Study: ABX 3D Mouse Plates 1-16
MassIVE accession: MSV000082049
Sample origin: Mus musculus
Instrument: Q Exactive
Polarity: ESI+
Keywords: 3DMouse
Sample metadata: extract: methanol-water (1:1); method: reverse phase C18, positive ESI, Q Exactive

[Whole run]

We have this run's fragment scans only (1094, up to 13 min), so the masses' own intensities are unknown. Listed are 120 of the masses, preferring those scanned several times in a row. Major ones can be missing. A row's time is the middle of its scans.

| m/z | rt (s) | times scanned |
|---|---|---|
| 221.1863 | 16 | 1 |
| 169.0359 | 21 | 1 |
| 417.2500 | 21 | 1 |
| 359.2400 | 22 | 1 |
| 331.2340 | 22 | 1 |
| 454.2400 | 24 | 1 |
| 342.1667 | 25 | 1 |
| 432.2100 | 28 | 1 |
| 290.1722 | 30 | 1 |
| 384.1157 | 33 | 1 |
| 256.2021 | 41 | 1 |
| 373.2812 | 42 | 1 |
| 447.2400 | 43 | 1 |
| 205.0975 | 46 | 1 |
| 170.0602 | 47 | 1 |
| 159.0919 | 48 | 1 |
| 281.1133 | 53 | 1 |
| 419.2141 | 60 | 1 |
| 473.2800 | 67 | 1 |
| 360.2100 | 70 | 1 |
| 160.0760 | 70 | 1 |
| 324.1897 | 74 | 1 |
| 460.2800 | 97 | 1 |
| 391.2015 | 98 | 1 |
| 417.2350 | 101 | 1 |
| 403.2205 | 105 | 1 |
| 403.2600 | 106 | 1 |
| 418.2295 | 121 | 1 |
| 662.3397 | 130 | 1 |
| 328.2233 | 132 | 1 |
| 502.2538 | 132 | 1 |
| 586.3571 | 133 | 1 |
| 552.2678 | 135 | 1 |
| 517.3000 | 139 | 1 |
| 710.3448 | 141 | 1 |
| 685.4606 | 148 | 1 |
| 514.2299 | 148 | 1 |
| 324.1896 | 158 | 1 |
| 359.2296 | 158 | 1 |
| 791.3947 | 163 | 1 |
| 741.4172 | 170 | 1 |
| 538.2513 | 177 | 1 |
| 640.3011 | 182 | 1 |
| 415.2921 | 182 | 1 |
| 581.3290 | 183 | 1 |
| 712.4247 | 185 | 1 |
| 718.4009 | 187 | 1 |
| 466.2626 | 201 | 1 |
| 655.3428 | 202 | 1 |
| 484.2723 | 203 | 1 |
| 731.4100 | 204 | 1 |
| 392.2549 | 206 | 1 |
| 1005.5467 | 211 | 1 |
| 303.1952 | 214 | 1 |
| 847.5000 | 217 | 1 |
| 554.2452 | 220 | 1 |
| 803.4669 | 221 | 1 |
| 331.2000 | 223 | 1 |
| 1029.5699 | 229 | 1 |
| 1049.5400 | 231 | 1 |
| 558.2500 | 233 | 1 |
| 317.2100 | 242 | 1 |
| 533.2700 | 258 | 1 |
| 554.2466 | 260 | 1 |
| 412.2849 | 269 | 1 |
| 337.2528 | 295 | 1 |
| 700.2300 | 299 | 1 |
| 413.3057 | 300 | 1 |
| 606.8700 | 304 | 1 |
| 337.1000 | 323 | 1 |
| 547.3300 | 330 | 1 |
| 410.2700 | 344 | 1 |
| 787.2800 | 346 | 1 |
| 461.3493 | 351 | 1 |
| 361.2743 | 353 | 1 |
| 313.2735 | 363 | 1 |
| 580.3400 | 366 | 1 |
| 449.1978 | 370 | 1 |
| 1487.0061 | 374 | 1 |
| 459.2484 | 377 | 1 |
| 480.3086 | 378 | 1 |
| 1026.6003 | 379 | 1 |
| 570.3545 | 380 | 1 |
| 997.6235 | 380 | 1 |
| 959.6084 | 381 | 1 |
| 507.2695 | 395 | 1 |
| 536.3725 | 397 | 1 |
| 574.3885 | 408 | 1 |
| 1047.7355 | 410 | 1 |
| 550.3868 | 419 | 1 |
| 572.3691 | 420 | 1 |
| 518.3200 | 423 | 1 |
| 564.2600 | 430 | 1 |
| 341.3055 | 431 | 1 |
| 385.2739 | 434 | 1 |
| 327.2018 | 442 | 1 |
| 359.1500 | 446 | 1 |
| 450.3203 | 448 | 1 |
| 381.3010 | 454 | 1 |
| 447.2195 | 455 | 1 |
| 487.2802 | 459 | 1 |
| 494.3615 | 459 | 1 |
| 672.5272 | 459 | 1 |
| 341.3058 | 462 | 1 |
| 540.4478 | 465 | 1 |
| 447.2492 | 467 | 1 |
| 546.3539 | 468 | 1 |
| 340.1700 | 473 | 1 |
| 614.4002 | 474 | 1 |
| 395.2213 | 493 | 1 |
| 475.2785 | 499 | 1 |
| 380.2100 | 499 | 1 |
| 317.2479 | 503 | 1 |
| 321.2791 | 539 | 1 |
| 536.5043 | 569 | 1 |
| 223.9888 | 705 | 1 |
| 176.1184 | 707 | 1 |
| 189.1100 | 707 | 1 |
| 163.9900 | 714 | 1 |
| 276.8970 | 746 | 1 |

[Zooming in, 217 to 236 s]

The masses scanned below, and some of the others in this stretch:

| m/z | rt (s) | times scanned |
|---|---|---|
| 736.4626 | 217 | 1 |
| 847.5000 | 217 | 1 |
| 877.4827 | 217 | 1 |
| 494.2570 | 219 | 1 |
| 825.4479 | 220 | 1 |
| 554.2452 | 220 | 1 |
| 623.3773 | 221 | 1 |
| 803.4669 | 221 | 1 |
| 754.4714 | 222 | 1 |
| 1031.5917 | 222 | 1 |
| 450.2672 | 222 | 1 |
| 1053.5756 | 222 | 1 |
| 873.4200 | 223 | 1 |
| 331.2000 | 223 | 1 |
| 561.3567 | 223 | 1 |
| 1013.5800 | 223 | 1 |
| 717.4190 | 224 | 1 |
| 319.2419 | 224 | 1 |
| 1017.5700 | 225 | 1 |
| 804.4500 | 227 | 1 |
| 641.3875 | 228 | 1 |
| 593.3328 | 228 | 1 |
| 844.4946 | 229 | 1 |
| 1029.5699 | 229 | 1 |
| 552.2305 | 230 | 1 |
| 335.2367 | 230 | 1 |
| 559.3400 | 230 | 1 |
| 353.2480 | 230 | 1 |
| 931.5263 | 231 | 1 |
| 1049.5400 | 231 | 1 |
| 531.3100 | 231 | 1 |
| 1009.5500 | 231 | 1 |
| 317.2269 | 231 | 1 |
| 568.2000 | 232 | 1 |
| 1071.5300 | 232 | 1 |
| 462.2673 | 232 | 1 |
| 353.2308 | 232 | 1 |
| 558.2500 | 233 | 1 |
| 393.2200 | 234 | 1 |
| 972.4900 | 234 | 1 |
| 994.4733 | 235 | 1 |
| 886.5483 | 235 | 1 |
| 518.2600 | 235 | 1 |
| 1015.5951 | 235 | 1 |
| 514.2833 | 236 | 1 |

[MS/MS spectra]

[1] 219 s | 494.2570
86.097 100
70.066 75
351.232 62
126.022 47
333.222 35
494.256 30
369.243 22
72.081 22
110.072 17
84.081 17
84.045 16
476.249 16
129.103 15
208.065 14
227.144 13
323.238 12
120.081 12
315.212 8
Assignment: Tentative composition C26H40NO6S+. (p = 0.75).
Peak formulas, by exact mass: 70.066 C4H8N+; 72.081 C4H10N+; 84.045 C4H6NO+; 84.081 C5H10N+; 86.097 C5H12N+; 120.081 C8H10N+; 126.022 C2H8NO3S+; 208.065 C7H14NO4S+; 227.144 C16H19O+; 315.212 C24H27+; 323.238 C23H31O+; 333.222 C24H29O+; 351.232 C24H31O2+; 369.243 C24H33O3+; 476.249 C26H38NO5S+; 494.256 C26H40NO6S+ (precursor)

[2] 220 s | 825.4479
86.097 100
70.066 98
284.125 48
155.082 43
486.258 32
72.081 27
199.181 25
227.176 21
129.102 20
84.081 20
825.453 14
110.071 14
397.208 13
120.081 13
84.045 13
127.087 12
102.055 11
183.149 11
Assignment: Tentative composition C41H61N8O10+. This scan alone may not settle the call. (p = 0.64).
Peak formulas, by exact mass: 70.066 C4H8N+; 72.081 C4H10N+; 84.045 C4H6NO+; 84.081 C5H10N+; 86.097 C5H12N+; 102.055 C4H8NO2+; 110.071 C5H8N3+; 120.081 C8H10N+; 127.087 C6H11N2O+; 155.082 C7H11N2O2+; 183.149 C10H19N2O+; 199.181 C11H23N2O+; 227.176 C12H23N2O2+; 284.125 C12H18N3O5+; 486.258 C21H36N5O8+; 825.453 C41H61N8O10+ (precursor)

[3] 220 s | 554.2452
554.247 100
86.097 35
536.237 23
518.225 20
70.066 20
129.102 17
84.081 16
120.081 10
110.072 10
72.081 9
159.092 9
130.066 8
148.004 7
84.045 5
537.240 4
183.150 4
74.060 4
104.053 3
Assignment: Mass differences fit 2 H2O to 518.225. By mass alone: 159.092 C10H11N2+, 130.066 C9H8N+, 120.081 C8H10N+, 110.072 C5H8N3+, 86.097 C5H12N+, 84.081 C5H10N+, 84.045 C4H6NO+, 74.060 C3H8NO+, 72.081 C4H10N+, 70.066 C4H8N+. Often a marker: 159.092 (tryptophan immonium), 130.066 (indole methylene), 120.081 (phenylalanine immonium); isomers are possible.

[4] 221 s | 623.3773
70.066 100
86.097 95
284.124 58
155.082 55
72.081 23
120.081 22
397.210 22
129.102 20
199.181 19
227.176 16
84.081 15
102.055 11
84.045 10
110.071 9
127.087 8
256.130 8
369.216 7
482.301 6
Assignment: Tentative composition C30H51N6O8+. Another ion of the same compound would help confirm this. (p = 0.65).
Peak formulas, by exact mass: 70.066 C4H8N+; 72.081 C4H10N+; 84.045 C4H6NO+; 84.081 C5H10N+; 86.097 C5H12N+; 102.055 C4H8NO2+; 110.071 C5H8N3+; 120.081 C8H10N+; 127.087 C6H11N2O+; 155.082 C7H11N2O2+; 199.181 C11H23N2O+; 227.176 C12H23N2O2+; 256.130 C11H18N3O4+; 284.124 C12H18N3O5+; 482.301 C28H40N3O4+

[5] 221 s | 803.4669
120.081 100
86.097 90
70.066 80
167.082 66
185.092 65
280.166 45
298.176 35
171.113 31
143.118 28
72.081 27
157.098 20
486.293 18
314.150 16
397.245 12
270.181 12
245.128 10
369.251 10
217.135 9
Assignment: Tentative composition C39H63N8O10+. (p = 0.59).
Peak formulas, by exact mass: 70.066 C4H8N+; 72.081 C4H10N+; 86.097 C5H12N+; 120.081 C8H10N+; 143.118 C7H15N2O+; 157.098 C7H13N2O2+; 167.082 C8H11N2O2+; 171.113 C8H15N2O2+; 185.092 C8H13N2O3+; 217.135 C13H17N2O+; 245.128 C14H17N2O2+; 270.181 C13H24N3O3+; 280.166 C14H22N3O3+; 298.176 C14H24N3O4+; 314.150 C17H20N3O3+; 486.293 C22H40N5O7+

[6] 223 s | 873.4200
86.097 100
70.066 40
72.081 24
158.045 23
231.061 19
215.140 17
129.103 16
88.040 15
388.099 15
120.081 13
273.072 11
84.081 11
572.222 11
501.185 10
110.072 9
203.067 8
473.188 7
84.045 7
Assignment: By mass alone: 120.081 C8H10N+, 110.072 C5H8N3+, 88.040 C3H6NO2+, 86.097 C5H12N+, 84.081 C5H10N+, 84.045 C4H6NO+, 72.081 C4H10N+, 70.066 C4H8N+. Often a marker: 86.097 (leucine or isoleucine immonium), 70.066 (proline immonium); isomers are possible.

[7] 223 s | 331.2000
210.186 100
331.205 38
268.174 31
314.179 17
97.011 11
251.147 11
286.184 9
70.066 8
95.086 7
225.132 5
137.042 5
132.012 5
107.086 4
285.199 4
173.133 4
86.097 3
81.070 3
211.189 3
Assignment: By mass alone: 95.086 C7H11+, 70.066 C4H8N+.

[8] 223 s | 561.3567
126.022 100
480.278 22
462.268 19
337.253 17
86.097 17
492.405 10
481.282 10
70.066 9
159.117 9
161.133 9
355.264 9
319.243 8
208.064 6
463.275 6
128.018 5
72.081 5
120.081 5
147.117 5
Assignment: Tentative composition C28H53N2O7S+. (p = 0.68).
Candidates for C28H49NO7S [M+NH4]+, with the chance of each: CCC1C(O)C2C3CCC(C(C)CCC(=O)NCCS(=O)(=O)O)C3(C)CC(O)C2C2(C)CCC(O)CC12, p=0.10; COC1(OC)CCC2(C)C(CC(O)C3C2CCC2(C)C(C(C)CCC(=O)NCCS(=O)(=O)O)CCC32)C1 (in silico), p=0.06; not listed, p=0.84
Peak formulas, by exact mass: 70.066 C4H8N+; 72.081 C4H10N+; 86.097 C5H12N+; 120.081 C8H10N+; 126.022 C2H8NO3S+; 147.117 C11H15+; 159.117 C12H15+; 161.133 C12H17+; 208.064 C7H14NO4S+; 319.243 C16H35N2O2S+; 337.253 C16H37N2O3S+; 462.268 C26H40NO4S+; 463.275 C23H43O7S+; 480.278 C26H42NO5S+

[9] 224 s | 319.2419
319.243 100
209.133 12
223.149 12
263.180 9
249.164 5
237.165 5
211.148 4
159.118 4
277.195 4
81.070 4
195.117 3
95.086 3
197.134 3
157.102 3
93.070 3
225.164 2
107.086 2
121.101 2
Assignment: Tentative composition C24H31+. (p = 0.77).
Peak formulas, by exact mass: 81.070 C6H9+; 93.070 C7H9+; 95.086 C7H11+; 107.086 C8H11+; 121.101 C9H13+; 157.102 C12H13+; 159.118 C12H15+; 195.117 C15H15+; 197.134 C15H17+; 209.133 C16H17+; 211.148 C16H19+; 223.149 C17H19+; 225.164 C17H21+; 237.165 C18H21+; 249.164 C19H21+; 263.180 C20H23+; 277.195 C21H25+; 319.243 C24H31+ (precursor)

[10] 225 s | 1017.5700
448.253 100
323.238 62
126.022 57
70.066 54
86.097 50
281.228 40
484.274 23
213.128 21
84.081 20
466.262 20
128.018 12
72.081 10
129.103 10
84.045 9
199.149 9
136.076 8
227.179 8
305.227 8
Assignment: Ion C46H89N4O16S2+, likely [2M+H]+ of C23H44N2O8S; structure open. Another ion of the same compound would help confirm this. (p = 0.71).
Peak formulas, by exact mass: 70.066 C4H8N+; 72.081 C4H10N+; 84.045 C4H6NO+; 84.081 C5H10N+; 86.097 C5H12N+; 126.022 C2H8NO3S+; 136.076 C8H10NO+; 199.149 C15H19+; 213.128 C15H17O+; 281.228 C21H29+

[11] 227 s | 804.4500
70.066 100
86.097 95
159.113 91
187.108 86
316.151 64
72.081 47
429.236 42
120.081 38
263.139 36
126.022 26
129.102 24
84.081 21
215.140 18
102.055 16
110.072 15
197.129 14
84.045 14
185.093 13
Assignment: Tentative composition C39H62N7O11+. (p = 0.69).
Candidates for C39H61N7O11 [M+H]+, with the chance of each: CCC(C)C(NC(=O)C(CCC(=O)O)NC(=O)C(NC(=O)C(N)CO)C(C)C)C(=O)NC(C(=O)N1CCCC1C(=O)NC(Cc1ccccc1)C(=O)O)C(C)CC (in silico), p=0.12; not listed, p=0.88
Peak formulas, by exact mass: 70.066 C4H8N+; 72.081 C4H10N+; 84.045 C4H6NO+; 84.081 C5H10N+; 86.097 C5H12N+; 102.055 C4H8NO2+; 110.072 C5H8N3+; 120.081 C8H10N+; 159.113 C7H15N2O2+; 185.093 C8H13N2O3+; 187.108 C8H15N2O3+; 197.129 C10H17N2O2+; 215.140 C10H19N2O3+; 263.139 C14H19N2O3+; 316.151 C13H22N3O6+

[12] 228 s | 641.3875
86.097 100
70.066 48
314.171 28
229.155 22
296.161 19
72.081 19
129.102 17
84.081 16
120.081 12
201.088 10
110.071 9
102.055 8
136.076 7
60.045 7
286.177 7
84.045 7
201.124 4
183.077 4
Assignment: Tentative composition C30H53N6O9+. (p = 0.81).
Peak formulas, by exact mass: 60.045 C2H6NO+; 70.066 C4H8N+; 72.081 C4H10N+; 84.045 C4H6NO+; 84.081 C5H10N+; 86.097 C5H12N+; 102.055 C4H8NO2+; 110.071 C5H8N3+; 120.081 C8H10N+; 136.076 C8H10NO+; 201.088 C8H13N2O4+; 229.155 C11H21N2O3+; 286.177 C13H24N3O4+; 296.161 C14H22N3O4+; 314.171 C14H24N3O5+

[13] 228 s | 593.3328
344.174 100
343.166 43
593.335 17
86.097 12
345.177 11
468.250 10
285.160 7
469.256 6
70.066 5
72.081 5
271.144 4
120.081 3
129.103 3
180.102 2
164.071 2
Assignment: Ion C33H45N4O6+, likely [M+H]+ of C33H44N4O6; structure open. (p = 0.74). Class: Tetrapyrroles and derivatives.
Candidates for C33H44N4O6 [M+H]+, with the chance of each: CCC1=C(C)C(Cc2[nH]c(C=C3N=C(CC4NC(=O)C(C)C4CC)C(C)=C3CCC(=O)O)c(CCC(=O)O)c2C)NC1=O (in silico), p=0.16; not listed, p=0.84
Peak formulas, by exact mass: 70.066 C4H8N+; 72.081 C4H10N+; 86.097 C5H12N+; 285.160 C17H21N2O2+; 343.166 C19H23N2O4+; 344.174 C19H24N2O4+•; 468.250 C26H34N3O5+; 593.335 C33H45N4O6+ (precursor)

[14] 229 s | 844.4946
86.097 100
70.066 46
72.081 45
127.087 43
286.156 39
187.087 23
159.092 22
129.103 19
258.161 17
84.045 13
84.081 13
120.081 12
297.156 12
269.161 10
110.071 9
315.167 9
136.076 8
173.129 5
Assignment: Tentative composition C41H66N9O10+. This scan alone may not settle the call. (p = 0.89).
Peak formulas, by exact mass: 70.066 C4H8N+; 72.081 C4H10N+; 84.045 C4H6NO+; 84.081 C5H10N+; 86.097 C5H12N+; 110.071 C5H8N3+; 120.081 C8H10N+; 127.087 C6H11N2O+; 136.076 C8H10NO+; 159.092 C10H11N2+; 173.129 C8H17N2O2+; 187.087 C11H11N2O+; 258.161 C15H20N3O+; 269.161 C12H21N4O3+; 286.156 C16H20N3O2+

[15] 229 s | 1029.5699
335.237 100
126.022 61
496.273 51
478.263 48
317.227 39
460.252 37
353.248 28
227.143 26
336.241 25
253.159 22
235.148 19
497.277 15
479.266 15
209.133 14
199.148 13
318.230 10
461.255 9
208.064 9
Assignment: Tentative composition C52H87N2O14S2+. The selected precursor is its M+2 isotope peak. (p = 0.81)

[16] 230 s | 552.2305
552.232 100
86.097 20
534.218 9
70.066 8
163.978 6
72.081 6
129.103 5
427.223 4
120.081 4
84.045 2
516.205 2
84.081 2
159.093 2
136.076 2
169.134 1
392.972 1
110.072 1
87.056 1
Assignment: Candidate ion formulas, none certain: C27H32FN7O3P+, score 0.62; C20H40N3NaO11P+, score 0.36. Top candidate: [M+H]+ of C27H31FN7O3P. Under C27H32FN7O3P+: assigned ions: 120.081 C8H10N+, 86.097 C5H12N+, 84.081 C5H10N+, 72.081 C4H10N+, 70.066 C4H8N+.

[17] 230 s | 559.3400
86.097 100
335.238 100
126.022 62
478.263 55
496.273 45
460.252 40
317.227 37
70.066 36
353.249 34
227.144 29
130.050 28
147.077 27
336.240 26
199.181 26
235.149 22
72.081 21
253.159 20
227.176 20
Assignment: By mass alone: 147.077 C5H11N2O3+, 130.050 C5H8NO3+, 86.097 C5H12N+, 72.081 C4H10N+, 70.066 C4H8N+. Often a marker: 86.097 (leucine or isoleucine immonium), 70.066 (proline immonium); isomers are possible.

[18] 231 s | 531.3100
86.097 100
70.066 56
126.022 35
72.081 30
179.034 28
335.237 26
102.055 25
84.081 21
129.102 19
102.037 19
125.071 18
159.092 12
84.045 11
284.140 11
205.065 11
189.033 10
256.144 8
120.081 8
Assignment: Ion C26H47N2O7S+, likely [M+NH4]+ of C26H43NO7S; structure open. This scan alone may not settle the call. (p = 0.87).
Candidates for C26H43NO7S [M+NH4]+, with the chance of each: CC(CCC(=O)NCCS(=O)(=O)O)C1CCC2C3C(=O)C(O)C4CC(O)CCC4(C)C3CCC12C (in silico), p=0.10; 7-oxo-taurodeoxycholate, CC(CCC(=O)NCCS(=O)(=O)O)C1CCC2C3C(=O)CC4CC(O)CCC4(C)C3CC(O)C12C, p=0.07; not listed, p=0.83
Peak formulas, by exact mass: 70.066 C4H8N+; 72.081 C4H10N+; 84.045 C4H6NO+; 84.081 C5H10N+; 86.097 C5H12N+; 102.037 C4H8NS+; 102.055 C4H8NO2+; 120.081 C8H10N+; 125.071 C6H9N2O+; 126.022 C2H8NO3S+; 159.092 C10H11N2+; 179.034 C9H7O4+

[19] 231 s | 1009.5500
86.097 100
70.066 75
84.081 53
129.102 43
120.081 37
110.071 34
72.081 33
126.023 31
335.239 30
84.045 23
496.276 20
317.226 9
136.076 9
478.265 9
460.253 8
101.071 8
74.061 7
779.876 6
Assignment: Tentative composition C52H85N2O13S2+. Another ion of the same compound would help confirm this. (p = 0.65).
Peak formulas, by exact mass: 70.066 C4H8N+; 72.081 C4H10N+; 74.061 C3H8NO+; 84.045 C4H6NO+; 84.081 C5H10N+; 86.097 C5H12N+; 101.071 C4H9N2O+; 120.081 C8H10N+; 126.023 C2H8NO3S+; 136.076 C8H10NO+; 460.253 C26H38NO4S+

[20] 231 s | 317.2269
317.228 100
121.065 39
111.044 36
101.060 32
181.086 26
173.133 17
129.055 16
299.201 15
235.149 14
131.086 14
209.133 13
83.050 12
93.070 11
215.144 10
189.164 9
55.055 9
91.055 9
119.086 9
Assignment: Tentative composition C24H29+. May be an in-source fragment. Much of the strong signal is not assigned to this ion.

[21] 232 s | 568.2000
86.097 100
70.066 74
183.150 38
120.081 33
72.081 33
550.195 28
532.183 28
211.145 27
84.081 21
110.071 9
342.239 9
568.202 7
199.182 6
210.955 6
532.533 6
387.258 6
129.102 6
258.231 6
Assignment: By mass alone: 120.081 C8H10N+, 110.071 C5H8N3+, 86.097 C5H12N+, 84.081 C5H10N+, 72.081 C4H10N+, 70.066 C4H8N+. Often a marker: 120.081 (phenylalanine immonium), 84.081 (lysine or pipecolate immonium), 70.066 (proline immonium); isomers are possible.

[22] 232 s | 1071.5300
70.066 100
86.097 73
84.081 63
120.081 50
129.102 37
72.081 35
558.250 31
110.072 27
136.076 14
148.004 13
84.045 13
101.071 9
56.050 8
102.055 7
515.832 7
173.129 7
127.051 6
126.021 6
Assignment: By mass alone: 173.129 C8H17N2O2+, 136.076 C8H10NO+, 120.081 C8H10N+, 110.072 C5H8N3+, 102.055 C4H8NO2+, 101.071 C4H9N2O+, 86.097 C5H12N+, 84.081 C5H10N+, 84.045 C4H6NO+, 72.081 C4H10N+, 70.066 C4H8N+, 56.050 C3H6N+. Often a marker: 120.081 (phenylalanine immonium), 110.072 (histidine immonium), 86.097 (leucine or isoleucine immonium); isomers are possible.

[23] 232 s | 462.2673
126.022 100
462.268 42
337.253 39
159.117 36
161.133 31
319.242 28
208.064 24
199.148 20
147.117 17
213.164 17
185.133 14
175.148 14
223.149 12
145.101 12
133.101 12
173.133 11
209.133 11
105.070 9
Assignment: Tentative composition C26H40NO4S+. (p = 0.64).
Peak formulas, by exact mass: 105.070 C8H9+; 126.022 C2H8NO3S+; 133.101 C10H13+; 145.101 C11H13+; 147.117 C11H15+; 159.117 C12H15+; 161.133 C12H17+; 173.133 C13H17+; 175.148 C13H19+; 185.133 C14H17+; 199.148 C15H19+; 208.064 C7H14NO4S+; 209.133 C16H17+; 213.164 C16H21+; 223.149 C17H19+; 319.242 C24H31+; 337.253 C24H33O+; 462.268 C26H40NO4S+ (precursor)

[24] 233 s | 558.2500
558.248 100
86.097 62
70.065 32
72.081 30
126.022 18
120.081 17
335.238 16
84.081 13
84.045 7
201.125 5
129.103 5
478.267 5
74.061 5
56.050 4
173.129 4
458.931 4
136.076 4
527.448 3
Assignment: By mass alone: 173.129 C8H17N2O2+, 136.076 C8H10NO+, 120.081 C8H10N+, 86.097 C5H12N+, 84.081 C5H10N+, 84.045 C4H6NO+, 74.061 C3H8NO+, 72.081 C4H10N+, 70.065 C4H8N+, 56.050 C3H6N+. Often a marker: 120.081 (phenylalanine immonium), 86.097 (leucine or isoleucine immonium), 84.081 (lysine or pipecolate immonium); isomers are possible.

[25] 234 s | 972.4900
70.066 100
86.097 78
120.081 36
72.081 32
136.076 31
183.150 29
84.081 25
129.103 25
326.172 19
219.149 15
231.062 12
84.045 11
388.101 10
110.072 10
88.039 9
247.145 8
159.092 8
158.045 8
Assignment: Tentative composition C50H67N8O12+. The selected precursor is its M+1 isotope peak. (p = 0.65)

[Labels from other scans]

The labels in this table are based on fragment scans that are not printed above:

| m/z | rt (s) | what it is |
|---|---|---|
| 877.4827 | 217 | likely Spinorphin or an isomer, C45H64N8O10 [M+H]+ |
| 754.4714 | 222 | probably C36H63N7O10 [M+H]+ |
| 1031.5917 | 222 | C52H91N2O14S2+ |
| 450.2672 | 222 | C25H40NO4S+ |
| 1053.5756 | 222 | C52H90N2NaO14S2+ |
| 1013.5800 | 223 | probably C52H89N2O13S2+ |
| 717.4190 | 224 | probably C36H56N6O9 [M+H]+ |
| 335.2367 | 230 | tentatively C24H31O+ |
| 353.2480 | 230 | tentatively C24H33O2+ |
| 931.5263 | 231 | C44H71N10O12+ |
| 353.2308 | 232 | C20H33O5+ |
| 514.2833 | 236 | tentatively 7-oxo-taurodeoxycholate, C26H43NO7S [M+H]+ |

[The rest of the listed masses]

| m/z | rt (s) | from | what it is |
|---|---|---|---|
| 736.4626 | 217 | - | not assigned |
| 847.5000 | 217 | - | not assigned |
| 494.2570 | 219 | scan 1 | tentatively C26H40NO6S+ |
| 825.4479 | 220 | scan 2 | tentatively C41H61N8O10+ |
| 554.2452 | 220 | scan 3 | not assigned |
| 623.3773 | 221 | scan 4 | tentatively C30H51N6O8+ |
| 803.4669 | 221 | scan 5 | tentatively C39H63N8O10+ |
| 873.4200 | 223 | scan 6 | not assigned |
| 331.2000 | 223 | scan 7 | not assigned |
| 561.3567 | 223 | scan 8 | tentatively C28H53N2O7S+ |
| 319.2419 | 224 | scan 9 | tentatively C24H31+ |
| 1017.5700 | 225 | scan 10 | probably C23H44N2O8S [2M+H]+ |
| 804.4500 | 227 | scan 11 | tentatively C39H62N7O11+ |
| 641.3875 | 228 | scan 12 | tentatively C30H53N6O9+ |
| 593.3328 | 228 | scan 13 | probably C33H44N4O6 [M+H]+ |
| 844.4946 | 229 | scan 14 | tentatively C41H66N9O10+ |
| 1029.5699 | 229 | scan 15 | perhaps an isotope peak of C52H87N2O14S2+ |
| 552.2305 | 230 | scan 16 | not assigned |
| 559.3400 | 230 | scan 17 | not assigned |
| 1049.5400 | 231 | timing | probably [2M+Na]+ of the molecule that gives 531.3100 (C26H43NO7S) |
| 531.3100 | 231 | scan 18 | probably C26H43NO7S [M+NH4]+ |
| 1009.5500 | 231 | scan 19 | tentatively C52H85N2O13S2+ |
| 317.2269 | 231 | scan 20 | tentatively C24H29+ (the spectrum may be mixed) |
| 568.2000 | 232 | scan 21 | not assigned |
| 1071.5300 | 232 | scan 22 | not assigned |
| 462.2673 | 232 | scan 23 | tentatively C26H40NO4S+ |
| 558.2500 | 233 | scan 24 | not assigned |
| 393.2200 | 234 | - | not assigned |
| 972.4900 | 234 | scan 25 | perhaps an isotope peak of C50H67N8O12+ |
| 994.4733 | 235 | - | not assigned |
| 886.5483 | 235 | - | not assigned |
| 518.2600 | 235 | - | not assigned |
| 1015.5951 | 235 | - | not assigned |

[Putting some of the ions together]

- At 231 s, 2 masses probably come from one molecule, C26H43NO7S: 531.3100 [M+NH4]+ and 1049.5400 [2M+Na]+.